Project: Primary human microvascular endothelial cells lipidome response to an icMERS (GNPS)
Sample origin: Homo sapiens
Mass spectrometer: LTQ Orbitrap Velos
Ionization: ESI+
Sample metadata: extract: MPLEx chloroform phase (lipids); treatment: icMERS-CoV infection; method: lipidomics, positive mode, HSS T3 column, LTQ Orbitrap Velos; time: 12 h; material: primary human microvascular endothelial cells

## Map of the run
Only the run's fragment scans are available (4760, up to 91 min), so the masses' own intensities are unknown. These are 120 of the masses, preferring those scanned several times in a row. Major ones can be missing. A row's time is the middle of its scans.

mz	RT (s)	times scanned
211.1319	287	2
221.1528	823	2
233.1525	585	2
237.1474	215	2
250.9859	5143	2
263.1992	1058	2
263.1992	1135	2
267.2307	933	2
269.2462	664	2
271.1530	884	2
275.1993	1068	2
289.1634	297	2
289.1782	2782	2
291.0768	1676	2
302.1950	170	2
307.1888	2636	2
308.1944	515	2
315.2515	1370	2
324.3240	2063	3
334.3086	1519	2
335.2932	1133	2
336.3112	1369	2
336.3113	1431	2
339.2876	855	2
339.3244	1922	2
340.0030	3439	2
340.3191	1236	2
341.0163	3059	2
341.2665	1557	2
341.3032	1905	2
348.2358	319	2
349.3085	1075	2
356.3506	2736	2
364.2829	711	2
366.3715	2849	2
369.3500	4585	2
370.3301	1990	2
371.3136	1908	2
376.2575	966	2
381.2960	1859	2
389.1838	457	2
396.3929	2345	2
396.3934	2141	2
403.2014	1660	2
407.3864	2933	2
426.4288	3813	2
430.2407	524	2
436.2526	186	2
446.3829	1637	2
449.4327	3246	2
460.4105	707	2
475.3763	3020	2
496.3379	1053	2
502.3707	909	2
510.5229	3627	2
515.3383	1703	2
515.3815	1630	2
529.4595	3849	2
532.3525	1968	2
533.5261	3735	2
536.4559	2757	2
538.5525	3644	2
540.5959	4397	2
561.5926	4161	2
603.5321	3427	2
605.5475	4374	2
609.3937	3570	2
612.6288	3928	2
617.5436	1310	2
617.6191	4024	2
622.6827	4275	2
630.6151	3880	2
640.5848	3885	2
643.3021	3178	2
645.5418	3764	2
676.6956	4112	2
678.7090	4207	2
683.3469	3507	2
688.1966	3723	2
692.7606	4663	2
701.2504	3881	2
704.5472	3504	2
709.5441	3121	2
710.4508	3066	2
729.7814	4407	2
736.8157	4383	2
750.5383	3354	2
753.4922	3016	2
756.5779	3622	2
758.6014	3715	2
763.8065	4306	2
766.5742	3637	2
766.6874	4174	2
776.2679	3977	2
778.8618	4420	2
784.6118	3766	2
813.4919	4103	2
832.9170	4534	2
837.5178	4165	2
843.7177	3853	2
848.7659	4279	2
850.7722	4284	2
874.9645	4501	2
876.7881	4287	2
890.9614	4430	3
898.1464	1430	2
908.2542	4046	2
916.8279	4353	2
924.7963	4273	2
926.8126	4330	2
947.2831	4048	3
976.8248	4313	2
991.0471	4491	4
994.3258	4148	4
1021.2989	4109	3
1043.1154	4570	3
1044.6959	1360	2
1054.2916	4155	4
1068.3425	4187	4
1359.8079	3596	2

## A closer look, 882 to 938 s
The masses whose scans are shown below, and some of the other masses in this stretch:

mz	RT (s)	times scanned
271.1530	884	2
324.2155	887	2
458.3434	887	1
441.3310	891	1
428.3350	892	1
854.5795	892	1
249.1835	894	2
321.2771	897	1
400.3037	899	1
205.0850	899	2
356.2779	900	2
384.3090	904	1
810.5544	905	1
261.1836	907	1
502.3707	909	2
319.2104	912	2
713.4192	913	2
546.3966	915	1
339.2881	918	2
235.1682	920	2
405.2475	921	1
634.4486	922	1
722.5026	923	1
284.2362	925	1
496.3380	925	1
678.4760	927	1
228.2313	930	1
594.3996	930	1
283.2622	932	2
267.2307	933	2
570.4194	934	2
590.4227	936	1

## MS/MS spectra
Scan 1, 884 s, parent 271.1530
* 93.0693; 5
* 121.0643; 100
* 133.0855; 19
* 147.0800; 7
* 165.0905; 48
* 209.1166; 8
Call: Likely 2-[2-[2-(2-phenoxyethoxy)ethoxy]ethoxy]ethanol, OCCOCCOCCOCCOc1ccccc1 (C14H22O5, [M+H]+).
Candidates for C14H22O5 [M+H]+, with the chance of each: 2-[2-[2-(2-phenoxyethoxy)ethoxy]ethoxy]ethanol, OCCOCCOCCOCCOc1ccccc1: 0.74; other: 0.26
Peak formulas, by exact mass: 209.1166 C12H17O3+ from *CCOCCOCCOc1ccccc1; 165.0905 C10H13O2+ from *CCOCCOc1ccccc1; 147.0800 C10H11O+; 133.0855 C6H13O3+ from *CCOCCOCCO; 121.0643 C8H9O+ from *CCOc1ccccc1; 93.0693 C7H9+

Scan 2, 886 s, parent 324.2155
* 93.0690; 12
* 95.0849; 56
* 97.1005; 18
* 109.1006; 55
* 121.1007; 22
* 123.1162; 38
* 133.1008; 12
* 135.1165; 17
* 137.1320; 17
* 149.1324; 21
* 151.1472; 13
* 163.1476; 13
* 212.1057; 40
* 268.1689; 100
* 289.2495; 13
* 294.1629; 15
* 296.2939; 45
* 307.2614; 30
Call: Best ion formula, uncertain: C18H30NO4+.
Peak formulas, by exact mass: 163.1476 C12H19+; 151.1472 C11H19+; 149.1324 C11H17+; 137.1320 C10H17+; 135.1165 C10H15+; 133.1008 C10H13+; 123.1162 C9H15+; 121.1007 C9H13+; 109.1006 C8H13+; 97.1005 C7H13+; 95.0849 C7H11+; 93.0690 C7H9+

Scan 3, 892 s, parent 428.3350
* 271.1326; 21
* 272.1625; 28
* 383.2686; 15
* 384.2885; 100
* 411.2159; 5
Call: Composition C24H46NO5+; not identified further. This scan alone may not settle the call.

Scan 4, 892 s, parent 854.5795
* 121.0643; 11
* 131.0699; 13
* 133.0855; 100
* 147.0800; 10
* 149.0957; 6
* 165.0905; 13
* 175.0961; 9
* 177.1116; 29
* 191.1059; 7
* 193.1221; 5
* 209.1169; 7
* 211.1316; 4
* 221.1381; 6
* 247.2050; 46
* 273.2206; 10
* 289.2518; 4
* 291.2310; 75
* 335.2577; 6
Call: [M+NH4]+ of C43H80O15; a weak lead is CCCCCCCCCc1ccc(OCCOCCOCCOCCOCCOCCOCCOCCOCCOCCOCCOCCOCCOCCO)cc1 or something close to it.
Candidates for C43H80O15 [M+NH4]+, with the chance of each: CCCCCCCCCc1ccc(OCCOCCOCCOCCOCCOCCOCCOCCOCCOCCOCCOCCOCCOCCO)cc1: 0.23; CCC(C)CCC(CC)c1ccc(OCCOCCOCCOCCOCCOCCOCCOCCOCCOCCOCCOCCOCCOCCO)cc1: 0.04; CCCCCCC(C)(C)c1ccc(OCCOCCOCCOCCOCCOCCOCCOCCOCCOCCOCCOCCOCCOCCO)cc1: 0.03; other: 0.70
Peak formulas, by exact mass: 335.2577 C21H35O3+; 291.2310 C19H31O2+; 289.2518 C20H33O+; 273.2206 C19H29O+; 247.2050 C17H27O+; 221.1381 C10H21O5+; 211.1316 C12H19O3+; 209.1169 C12H17O3+; 193.1221 C12H17O2+; 191.1059 C12H15O2+; 177.1116 C8H17O4+; 175.0961 C8H15O4+; 165.0905 C10H13O2+; 149.0957 C10H13O+; 147.0800 C10H11O+; 133.0855 C6H13O3+; 131.0699 C6H11O3+; 121.0643 C8H9O+

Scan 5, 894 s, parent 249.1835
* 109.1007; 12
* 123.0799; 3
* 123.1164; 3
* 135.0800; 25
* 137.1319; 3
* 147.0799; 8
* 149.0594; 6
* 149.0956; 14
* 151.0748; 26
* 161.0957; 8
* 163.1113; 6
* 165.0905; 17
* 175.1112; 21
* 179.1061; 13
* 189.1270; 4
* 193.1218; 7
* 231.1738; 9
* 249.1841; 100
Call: Likely formula C16H24O2 ([M+H]+, ion C16H25O2+).
Peak formulas, by exact mass: 249.1841 precursor; 231.1738 C16H23O+ loss of H2O; 193.1218 C12H17O2+ loss of C4H8; 189.1270 C13H17O+ loss of C3H8O; 179.1061 C11H15O2+ loss of C5H10; 175.1112 C12H15O+ loss of C4H10O; 165.0905 C10H13O2+ loss of C6H12; 163.1113 C11H15O+ loss of C5H10O; 161.0957 C11H13O+ loss of C5H12O; 151.0748 C9H11O2+ loss of C7H14; 149.0956 C10H13O+; 149.0594 C9H9O2+; 147.0799 C10H11O+; 137.1319 C10H17+; 135.0800 C9H11O+; 123.1164 C9H15+; 123.0799 C8H11O+; 109.1007 C8H13+

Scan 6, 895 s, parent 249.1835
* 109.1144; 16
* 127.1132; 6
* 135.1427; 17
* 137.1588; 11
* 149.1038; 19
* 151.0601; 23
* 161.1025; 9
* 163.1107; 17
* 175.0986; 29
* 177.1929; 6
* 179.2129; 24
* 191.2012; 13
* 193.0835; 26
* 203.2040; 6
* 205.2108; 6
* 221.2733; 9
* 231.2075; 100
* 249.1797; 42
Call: Composition C16H25O2+; not identified further. This scan alone may not settle the call. Some main peaks are unassigned, so the spectrum may be mixed.

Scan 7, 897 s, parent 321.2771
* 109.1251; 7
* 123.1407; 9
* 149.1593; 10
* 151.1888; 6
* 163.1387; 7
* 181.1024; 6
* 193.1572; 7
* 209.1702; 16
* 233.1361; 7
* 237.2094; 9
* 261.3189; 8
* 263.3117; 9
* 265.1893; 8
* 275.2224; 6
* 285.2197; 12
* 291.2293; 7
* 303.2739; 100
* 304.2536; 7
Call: Best ion formula, uncertain: C21H37O2+. Some main peaks are unassigned, so the spectrum may be mixed.

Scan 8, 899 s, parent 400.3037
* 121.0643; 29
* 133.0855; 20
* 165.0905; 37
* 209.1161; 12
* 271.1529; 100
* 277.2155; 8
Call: Likely Triton X-45(n=4), CC(C)(C)CC(C)(C)c1ccc(OCCOCCOCCOCCO)cc1 (C22H38O5, [M+NH4]+).
Candidates for C22H38O5 [M+NH4]+, with the chance of each: Triton X-45(n=4), CC(C)(C)CC(C)(C)c1ccc(OCCOCCOCCOCCO)cc1: 0.74; CCCCCC(C)(C)c1ccc(OCCOCCOCCOCCO)cc1: 0.04; other: 0.22
Peak formulas, by exact mass: 271.1529 C14H23O5+ from *c1ccc(OCCOCCOCCOCCO)cc1; 209.1161 C12H17O3+; 165.0905 C10H13O2+; 121.0643 C8H9O+

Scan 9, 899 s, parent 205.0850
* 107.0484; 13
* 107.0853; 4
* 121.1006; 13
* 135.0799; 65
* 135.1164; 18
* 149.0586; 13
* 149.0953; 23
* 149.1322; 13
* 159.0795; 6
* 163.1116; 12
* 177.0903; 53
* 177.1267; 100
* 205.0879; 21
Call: Best ion formula, uncertain: C12H13O3+.
Peak formulas, by exact mass: 177.0903 C11H13O2+ loss of CO; 159.0795 C11H11O+ loss of CH2O2; 149.0953 C10H13O+ loss of C2O2; 149.0586 C9H9O2+ loss of C3H4O; 135.0799 C9H11O+ loss of C3H2O2; 121.1006 C9H13+ loss of C3O3; 107.0853 C8H11+ loss of C4H2O3; 107.0484 C7H7O+ loss of C5H6O2

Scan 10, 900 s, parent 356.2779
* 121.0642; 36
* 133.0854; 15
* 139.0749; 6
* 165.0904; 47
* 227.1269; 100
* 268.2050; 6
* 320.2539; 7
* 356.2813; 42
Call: Composition C20H38NO4+; not identified further.
Peak formulas, by exact mass: 356.2813 precursor; 268.2050 C19H26N+; 227.1269 C12H19O4+; 165.0904 C10H13O2+; 139.0749 C8H11O2+; 121.0642 C8H9O+

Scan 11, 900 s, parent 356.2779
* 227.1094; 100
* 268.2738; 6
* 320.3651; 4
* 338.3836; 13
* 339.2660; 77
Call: Composition C20H38NO4+; not identified further. This scan alone may not settle the call. Some main peaks are unassigned, so the spectrum may be mixed.

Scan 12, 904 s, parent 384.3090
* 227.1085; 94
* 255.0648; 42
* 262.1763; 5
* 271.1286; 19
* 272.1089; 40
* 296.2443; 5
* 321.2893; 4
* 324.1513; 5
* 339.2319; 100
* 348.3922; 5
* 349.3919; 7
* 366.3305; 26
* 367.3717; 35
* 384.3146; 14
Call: Best ion formula, uncertain: C22H42NO4+. This scan alone may not settle the call. Some main peaks are unassigned, so the spectrum may be mixed.

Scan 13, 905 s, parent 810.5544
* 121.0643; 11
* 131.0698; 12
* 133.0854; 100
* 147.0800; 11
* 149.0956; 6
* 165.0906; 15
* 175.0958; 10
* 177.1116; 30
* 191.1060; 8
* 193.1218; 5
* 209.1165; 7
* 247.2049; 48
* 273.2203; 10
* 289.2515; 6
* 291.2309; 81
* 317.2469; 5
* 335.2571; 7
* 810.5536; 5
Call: [M+NH4]+ of C41H76O14; a weak lead is CCCCCCCCCc1ccc(OCCOCCOCCOCCOCCOCCOCCOCCOCCOCCOCCOCCOCCO)cc1 or something close to it.
Candidates for C41H76O14 [M+NH4]+, with the chance of each: CCCCCCCCCc1ccc(OCCOCCOCCOCCOCCOCCOCCOCCOCCOCCOCCOCCOCCO)cc1: 0.38; CCC(C)CCC(CC)c1ccc(OCCOCCOCCOCCOCCOCCOCCOCCOCCOCCOCCOCCOCCO)cc1: 0.06; CCCCCCC(C)(C)c1ccc(OCCOCCOCCOCCOCCOCCOCCOCCOCCOCCOCCOCCOCCO)cc1: 0.05; CCCCCC(C)(CC)c1ccc(OCCOCCOCCOCCOCCOCCOCCOCCOCCOCCOCCOCCOCCO)cc1: 0.04; other: 0.47
Peak formulas, by exact mass: 810.5536 precursor; 335.2571 C21H35O3+; 317.2469 C21H33O2+; 291.2309 C19H31O2+; 289.2515 C20H33O+; 273.2203 C19H29O+; 247.2049 C17H27O+; 209.1165 C12H17O3+; 193.1218 C12H17O2+; 191.1060 C12H15O2+; 177.1116 C8H17O4+; 175.0958 C8H15O4+; 165.0906 C10H13O2+; 149.0956 C10H13O+; 147.0800 C10H11O+; 133.0854 C6H13O3+; 131.0698 C6H11O3+; 121.0643 C8H9O+

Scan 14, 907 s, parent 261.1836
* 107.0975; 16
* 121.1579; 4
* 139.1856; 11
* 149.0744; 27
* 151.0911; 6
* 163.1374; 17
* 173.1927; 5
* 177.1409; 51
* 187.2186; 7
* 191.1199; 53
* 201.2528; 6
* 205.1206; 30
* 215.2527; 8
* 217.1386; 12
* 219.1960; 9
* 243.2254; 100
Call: Best ion formula, uncertain: C17H25O2+. This scan alone may not settle the call. Some main peaks are unassigned, so the spectrum may be mixed.

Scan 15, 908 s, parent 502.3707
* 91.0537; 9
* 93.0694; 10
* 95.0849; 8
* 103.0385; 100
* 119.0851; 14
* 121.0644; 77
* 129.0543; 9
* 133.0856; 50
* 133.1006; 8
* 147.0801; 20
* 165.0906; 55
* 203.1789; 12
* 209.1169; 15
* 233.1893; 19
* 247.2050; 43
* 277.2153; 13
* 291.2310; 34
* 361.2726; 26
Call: [M+NH4]+ of C27H48O7; a weak lead is CCCCCCCCCc1ccc(OCCOCCOCCOCCOCCOCCO)cc1 or something close to it.
Candidates for C27H48O7 [M+NH4]+, with the chance of each: CCCCCCCCCc1ccc(OCCOCCOCCOCCOCCOCCO)cc1: 0.21; CCCCCCC(C)(C)c1ccc(OCCOCCOCCOCCOCCOCCO)cc1: 0.09; other: 0.70
Peak formulas, by exact mass: 247.2050 C17H27O+; 233.1893 C16H25O+; 209.1169 C12H17O3+; 203.1789 C15H23+; 165.0906 C10H13O2+; 147.0801 C10H11O+; 133.1006 C10H13+; 129.0543 C6H9O3+; 121.0644 C8H9O+; 119.0851 C9H11+; 103.0385 C4H7O3+; 95.0849 C7H11+; 93.0694 C7H9+; 91.0537 C7H7+

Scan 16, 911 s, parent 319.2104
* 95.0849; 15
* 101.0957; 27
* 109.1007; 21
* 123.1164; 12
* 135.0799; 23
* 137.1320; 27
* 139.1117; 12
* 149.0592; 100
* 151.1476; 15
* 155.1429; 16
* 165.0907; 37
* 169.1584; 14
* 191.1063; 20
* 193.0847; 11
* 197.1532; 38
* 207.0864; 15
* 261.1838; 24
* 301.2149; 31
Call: Formula candidates: C16H31O6+, score 0.39. Low-mass fragments fit 169.1584 C11H21O+, 155.1429 C10H19O+, 151.1476 C11H19+, 139.1117 C9H15O+, 137.1320 C10H17+, 123.1164 C9H15+, 109.1007 C8H13+, 95.0849 C7H11+.

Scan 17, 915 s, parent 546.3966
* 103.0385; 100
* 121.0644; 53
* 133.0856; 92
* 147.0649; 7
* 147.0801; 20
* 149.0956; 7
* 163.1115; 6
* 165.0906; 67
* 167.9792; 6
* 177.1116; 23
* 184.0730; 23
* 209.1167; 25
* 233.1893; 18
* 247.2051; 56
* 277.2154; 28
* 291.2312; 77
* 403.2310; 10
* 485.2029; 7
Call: [M+NH4]+ of C29H52O8; a weak lead is CCCCCCCCCc1ccc(OCCOCCOCCOCCOCCOCCOCCO)cc1 or something close to it.
Candidates for C29H52O8 [M+NH4]+, with the chance of each: CCCCCCCCCc1ccc(OCCOCCOCCOCCOCCOCCOCCO)cc1: 0.21; CCCCCCC(C)(C)c1ccc(OCCOCCOCCOCCOCCOCCOCCO)cc1: 0.17; other: 0.62
Peak formulas, by exact mass: 403.2310 C20H35O8+; 291.2312 C19H31O2+; 277.2154 C18H29O2+; 247.2051 C17H27O+; 233.1893 C16H25O+; 209.1167 C12H17O3+; 165.0906 C10H13O2+; 163.1115 C11H15O+; 149.0956 C10H13O+; 147.0801 C10H11O+; 147.0649 C6H11O4+; 121.0644 C8H9O+; 103.0385 C4H7O3+

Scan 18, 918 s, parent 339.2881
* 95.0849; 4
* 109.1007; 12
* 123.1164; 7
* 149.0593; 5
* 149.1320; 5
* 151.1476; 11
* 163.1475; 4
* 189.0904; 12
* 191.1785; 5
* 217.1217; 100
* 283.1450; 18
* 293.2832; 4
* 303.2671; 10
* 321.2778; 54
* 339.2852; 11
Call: Best ion formula, uncertain: C21H39O3+. Some main peaks are unassigned, so the spectrum may be mixed.

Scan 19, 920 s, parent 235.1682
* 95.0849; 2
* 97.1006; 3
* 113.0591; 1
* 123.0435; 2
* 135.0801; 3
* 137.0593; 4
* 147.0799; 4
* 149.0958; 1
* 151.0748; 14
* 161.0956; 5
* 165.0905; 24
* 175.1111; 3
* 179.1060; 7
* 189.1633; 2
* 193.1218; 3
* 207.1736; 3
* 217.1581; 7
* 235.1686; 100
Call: Likely formula C15H22O2 ([M+H]+, ion C15H23O2+).
Peak formulas, by exact mass: 235.1686 precursor; 217.1581 C15H21O+ loss of H2O; 207.1736 C14H23O+ loss of CO; 193.1218 C12H17O2+ loss of C3H6; 189.1633 C14H21+ loss of CH2O2; 179.1060 C11H15O2+ loss of C4H8; 175.1111 C12H15O+ loss of C3H8O; 165.0905 C10H13O2+ loss of C5H10; 161.0956 C11H13O+ loss of C4H10O; 151.0748 C9H11O2+ loss of C6H12; 149.0958 C10H13O+ loss of C5H10O; 147.0799 C10H11O+ loss of C5H12O; 137.0593 C8H9O2+ loss of C7H14; 135.0801 C9H11O+; 123.0435 C7H7O2+; 113.0591 C6H9O2+; 97.1006 C7H13+; 95.0849 C7H11+

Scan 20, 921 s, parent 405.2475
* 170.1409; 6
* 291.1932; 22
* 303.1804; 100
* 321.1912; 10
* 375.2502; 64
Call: Formula candidates: C21H33N4O4+, score 0.20.

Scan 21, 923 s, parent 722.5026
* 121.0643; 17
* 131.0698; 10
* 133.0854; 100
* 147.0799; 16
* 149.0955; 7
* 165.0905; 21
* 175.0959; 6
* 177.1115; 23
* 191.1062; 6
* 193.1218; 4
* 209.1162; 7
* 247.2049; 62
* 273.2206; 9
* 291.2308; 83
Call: [M+NH4]+ of C37H68O12; a weak lead is CCCCCCCCCc1ccc(OCCOCCOCCOCCOCCOCCOCCOCCOCCOCCOCCO)cc1 or something close to it.
Candidates for C37H68O12 [M+NH4]+, with the chance of each: CCCCCCCCCc1ccc(OCCOCCOCCOCCOCCOCCOCCOCCOCCOCCOCCO)cc1: 0.39; CCCCCCC(C)(C)c1ccc(OCCOCCOCCOCCOCCOCCOCCOCCOCCOCCOCCO)cc1: 0.05; CCC(C)CCC(CC)c1ccc(OCCOCCOCCOCCOCCOCCOCCOCCOCCOCCOCCO)cc1: 0.05; CCCCCC(C)(CC)c1ccc(OCCOCCOCCOCCOCCOCCOCCOCCOCCOCCOCCO)cc1: 0.04; other: 0.47
Peak formulas, by exact mass: 291.2308 C19H31O2+; 273.2206 C19H29O+; 247.2049 C17H27O+; 209.1162 C12H17O3+; 193.1218 C12H17O2+; 191.1062 C12H15O2+; 177.1115 C8H17O4+; 175.0959 C8H15O4+; 165.0905 C10H13O2+; 149.0955 C10H13O+; 147.0799 C10H11O+; 133.0854 C6H13O3+; 131.0698 C6H11O3+; 121.0643 C8H9O+

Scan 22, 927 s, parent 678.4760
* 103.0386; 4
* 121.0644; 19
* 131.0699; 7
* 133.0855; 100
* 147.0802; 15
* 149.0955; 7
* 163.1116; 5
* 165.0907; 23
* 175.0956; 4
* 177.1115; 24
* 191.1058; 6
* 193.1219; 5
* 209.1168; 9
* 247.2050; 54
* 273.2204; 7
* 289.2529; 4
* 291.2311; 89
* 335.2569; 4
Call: [M+NH4]+ of C35H64O11; a weak lead is CCCCCCCCCc1ccc(OCCOCCOCCOCCOCCOCCOCCOCCOCCOCCO)cc1 or something close to it.
Candidates for C35H64O11 [M+NH4]+, with the chance of each: CCCCCCCCCc1ccc(OCCOCCOCCOCCOCCOCCOCCOCCOCCOCCO)cc1: 0.28; CC(C)CC(C)CC(C)c1ccc(OCCOCCOCCOCCOCCOCCOCCOCCOCCOCCO)cc1: 0.06; CCC(C)CCC(CC)c1ccc(OCCOCCOCCOCCOCCOCCOCCOCCOCCOCCO)cc1: 0.06; CCCCCCC(C)(C)c1ccc(OCCOCCOCCOCCOCCOCCOCCOCCOCCOCCO)cc1: 0.04; CC(C)CCCCCCc1ccc(OCCOCCOCCOCCOCCOCCOCCOCCOCCOCCO)cc1: 0.03; other: 0.53
Peak formulas, by exact mass: 335.2569 C21H35O3+; 291.2311 C19H31O2+; 289.2529 C20H33O+; 273.2204 C19H29O+; 247.2050 C17H27O+; 209.1168 C12H17O3+; 193.1219 C12H17O2+; 191.1058 C12H15O2+; 177.1115 C8H17O4+; 175.0956 C8H15O4+; 165.0907 C10H13O2+; 163.1116 C11H15O+; 149.0955 C10H13O+; 147.0802 C10H11O+; 133.0855 C6H13O3+; 131.0699 C6H11O3+; 121.0644 C8H9O+; 103.0386 C4H7O3+

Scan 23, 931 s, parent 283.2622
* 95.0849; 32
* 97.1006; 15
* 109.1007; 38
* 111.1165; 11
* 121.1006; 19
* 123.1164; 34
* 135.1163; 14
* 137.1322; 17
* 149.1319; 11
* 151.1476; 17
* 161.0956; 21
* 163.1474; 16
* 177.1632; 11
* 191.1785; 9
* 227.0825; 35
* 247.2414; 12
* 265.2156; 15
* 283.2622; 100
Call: Likely formula C18H34O2 ([M+H]+, ion C18H35O2+).
Peak formulas, by exact mass: 283.2622 precursor; 247.2414 C18H31+ loss of 2 H2O; 151.1476 C11H19+; 149.1319 C11H17+; 137.1322 C10H17+; 135.1163 C10H15+; 123.1164 C9H15+; 121.1006 C9H13+; 111.1165 C8H15+; 109.1007 C8H13+; 97.1006 C7H13+; 95.0849 C7H11+

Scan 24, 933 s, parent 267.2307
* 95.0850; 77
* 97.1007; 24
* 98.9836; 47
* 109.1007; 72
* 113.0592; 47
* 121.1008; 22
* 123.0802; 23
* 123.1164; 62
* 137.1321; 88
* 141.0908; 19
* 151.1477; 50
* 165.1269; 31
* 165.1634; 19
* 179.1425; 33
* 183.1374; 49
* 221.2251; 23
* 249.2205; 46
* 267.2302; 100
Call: Likely formula C17H30O2 ([M+H]+, ion C17H31O2+).
Candidates for C17H30O2 [M+H]+, with the chance of each: 4-dodecyl-2-methyl-2H-furan-5-one, CCCCCCCCCCCCC1=CC(C)OC1=O: 0.22; Capensifuranone, CCCC(C)CC(C)CC(C)C1OC(=O)C(C)=C1C: 0.07; 2-heptyl-4-hexyl-2H-furan-5-one, CCCCCCCC1C=C(CCCCCC)C(=O)O1: 0.06; other: 0.65
Peak formulas, by exact mass: 267.2302 precursor; 249.2205 C17H29O+ loss of H2O; 221.2251 C16H29+ loss of CH2O2; 183.1374 C11H19O2+ loss of C6H12; 179.1425 C12H19O+ loss of C5H12O; 165.1634 C12H21+; 165.1269 C11H17O+; 151.1477 C11H19+; 141.0908 C8H13O2+; 137.1321 C10H17+; 123.1164 C9H15+; 123.0802 C8H11O+; 121.1008 C9H13+; 113.0592 C6H9O2+; 109.1007 C8H13+; 97.1007 C7H13+; 95.0850 C7H11+

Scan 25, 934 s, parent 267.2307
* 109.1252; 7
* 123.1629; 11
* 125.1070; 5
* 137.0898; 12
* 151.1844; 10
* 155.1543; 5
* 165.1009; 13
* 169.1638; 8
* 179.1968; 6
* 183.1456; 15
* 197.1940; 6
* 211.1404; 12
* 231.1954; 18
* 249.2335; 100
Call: Composition C17H31O2+; not identified further. This scan alone may not settle the call. Some main peaks are unassigned, so the spectrum may be mixed.

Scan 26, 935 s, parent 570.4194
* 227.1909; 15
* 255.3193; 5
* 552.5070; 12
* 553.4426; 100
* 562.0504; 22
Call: Best ion formula, uncertain: C28H60NO10+. This scan alone may not settle the call. Some main peaks are unassigned, so the spectrum may be mixed.

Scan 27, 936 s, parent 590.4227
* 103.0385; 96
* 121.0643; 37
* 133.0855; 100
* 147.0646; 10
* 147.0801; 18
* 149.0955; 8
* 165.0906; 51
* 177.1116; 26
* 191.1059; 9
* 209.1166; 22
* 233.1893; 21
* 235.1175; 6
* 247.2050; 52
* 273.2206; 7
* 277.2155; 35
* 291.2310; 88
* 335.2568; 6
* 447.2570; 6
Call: [M+NH4]+ of C31H56O9; a weak lead is CCCCCCCCCc1ccc(OCCOCCOCCOCCOCCOCCOCCOCCO)cc1 or something close to it.
Candidates for C31H56O9 [M+NH4]+, with the chance of each: CCCCCCCCCc1ccc(OCCOCCOCCOCCOCCOCCOCCOCCO)cc1: 0.20; CCCCCCC(C)(C)c1ccc(OCCOCCOCCOCCOCCOCCOCCOCCO)cc1: 0.11; other: 0.69
Peak formulas, by exact mass: 447.2570 C22H39O9+; 291.2310 C19H31O2+; 277.2155 C18H29O2+; 273.2206 C19H29O+; 247.2050 C17H27O+; 235.1175 C10H19O6+; 233.1893 C16H25O+; 209.1166 C12H17O3+; 191.1059 C12H15O2+; 165.0906 C10H13O2+; 149.0955 C10H13O+; 147.0801 C10H11O+; 147.0646 C6H11O4+; 121.0643 C8H9O+; 103.0385 C4H7O3+

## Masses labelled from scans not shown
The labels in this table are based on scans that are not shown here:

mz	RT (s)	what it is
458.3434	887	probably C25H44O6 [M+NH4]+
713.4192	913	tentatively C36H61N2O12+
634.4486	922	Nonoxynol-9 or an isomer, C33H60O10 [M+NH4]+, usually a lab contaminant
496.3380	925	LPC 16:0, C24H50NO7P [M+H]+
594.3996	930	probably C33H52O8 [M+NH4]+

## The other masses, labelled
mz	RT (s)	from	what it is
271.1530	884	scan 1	likely 2-[2-[2-(2-phenoxyethoxy)ethoxy]ethoxy]ethanol, C14H22O5 [M+H]+, usually a lab contaminant
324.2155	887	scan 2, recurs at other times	tentatively C18H30NO4+ (perhaps background, or a peak's tail)
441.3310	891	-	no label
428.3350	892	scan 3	probably C24H46NO5+
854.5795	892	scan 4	tentatively CCCCCCCCCc1ccc(OCCOCCOCCOCCOCCOCCOCCOCCOCCOCCOCCOCCOCCOCCO)cc1 or an isomer, C43H80O15 [M+NH4]+, usually a lab contaminant
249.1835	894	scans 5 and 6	probably C16H24O2 [M+H]+
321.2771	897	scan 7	tentatively C21H37O2+ (the spectrum may be mixed)
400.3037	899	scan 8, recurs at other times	likely Triton X-45(n=4), C22H38O5 [M+NH4]+, usually a lab contaminant (perhaps background, or a peak's tail)
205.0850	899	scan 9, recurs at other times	tentatively C12H13O3+ (perhaps background, or a peak's tail)
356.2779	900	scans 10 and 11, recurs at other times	C20H38NO4+ (perhaps background, or a peak's tail)
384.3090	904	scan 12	tentatively C22H42NO4+ (the spectrum may be mixed)
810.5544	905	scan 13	tentatively CCCCCCCCCc1ccc(OCCOCCOCCOCCOCCOCCOCCOCCOCCOCCOCCOCCOCCO)cc1 or an isomer, C41H76O14 [M+NH4]+, usually a lab contaminant
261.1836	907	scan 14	tentatively C17H25O2+ (the spectrum may be mixed)
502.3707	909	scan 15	tentatively CCCCCCCCCc1ccc(OCCOCCOCCOCCOCCOCCO)cc1 or an isomer, C27H48O7 [M+NH4]+, usually a lab contaminant
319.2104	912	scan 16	no label
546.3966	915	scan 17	tentatively CCCCCCCCCc1ccc(OCCOCCOCCOCCOCCOCCOCCO)cc1 or an isomer, C29H52O8 [M+NH4]+, usually a lab contaminant
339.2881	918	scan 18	tentatively C21H39O3+ (the spectrum may be mixed)
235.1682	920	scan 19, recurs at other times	probably C15H22O2 [M+H]+ (perhaps background, or a peak's tail)
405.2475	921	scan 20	no label
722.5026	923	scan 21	tentatively CCCCCCCCCc1ccc(OCCOCCOCCOCCOCCOCCOCCOCCOCCOCCOCCO)cc1 or an isomer, C37H68O12 [M+NH4]+, usually a lab contaminant
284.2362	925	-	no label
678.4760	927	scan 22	tentatively CCCCCCCCCc1ccc(OCCOCCOCCOCCOCCOCCOCCOCCOCCOCCO)cc1 or an isomer, C35H64O11 [M+NH4]+, usually a lab contaminant
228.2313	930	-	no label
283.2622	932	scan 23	probably C18H34O2 [M+H]+
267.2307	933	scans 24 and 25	probably C17H30O2 [M+H]+
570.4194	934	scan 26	tentatively C28H60NO10+ (the spectrum may be mixed)
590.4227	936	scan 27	tentatively CCCCCCCCCc1ccc(OCCOCCOCCOCCOCCOCCOCCOCCO)cc1 or an isomer, C31H56O9 [M+NH4]+, usually a lab contaminant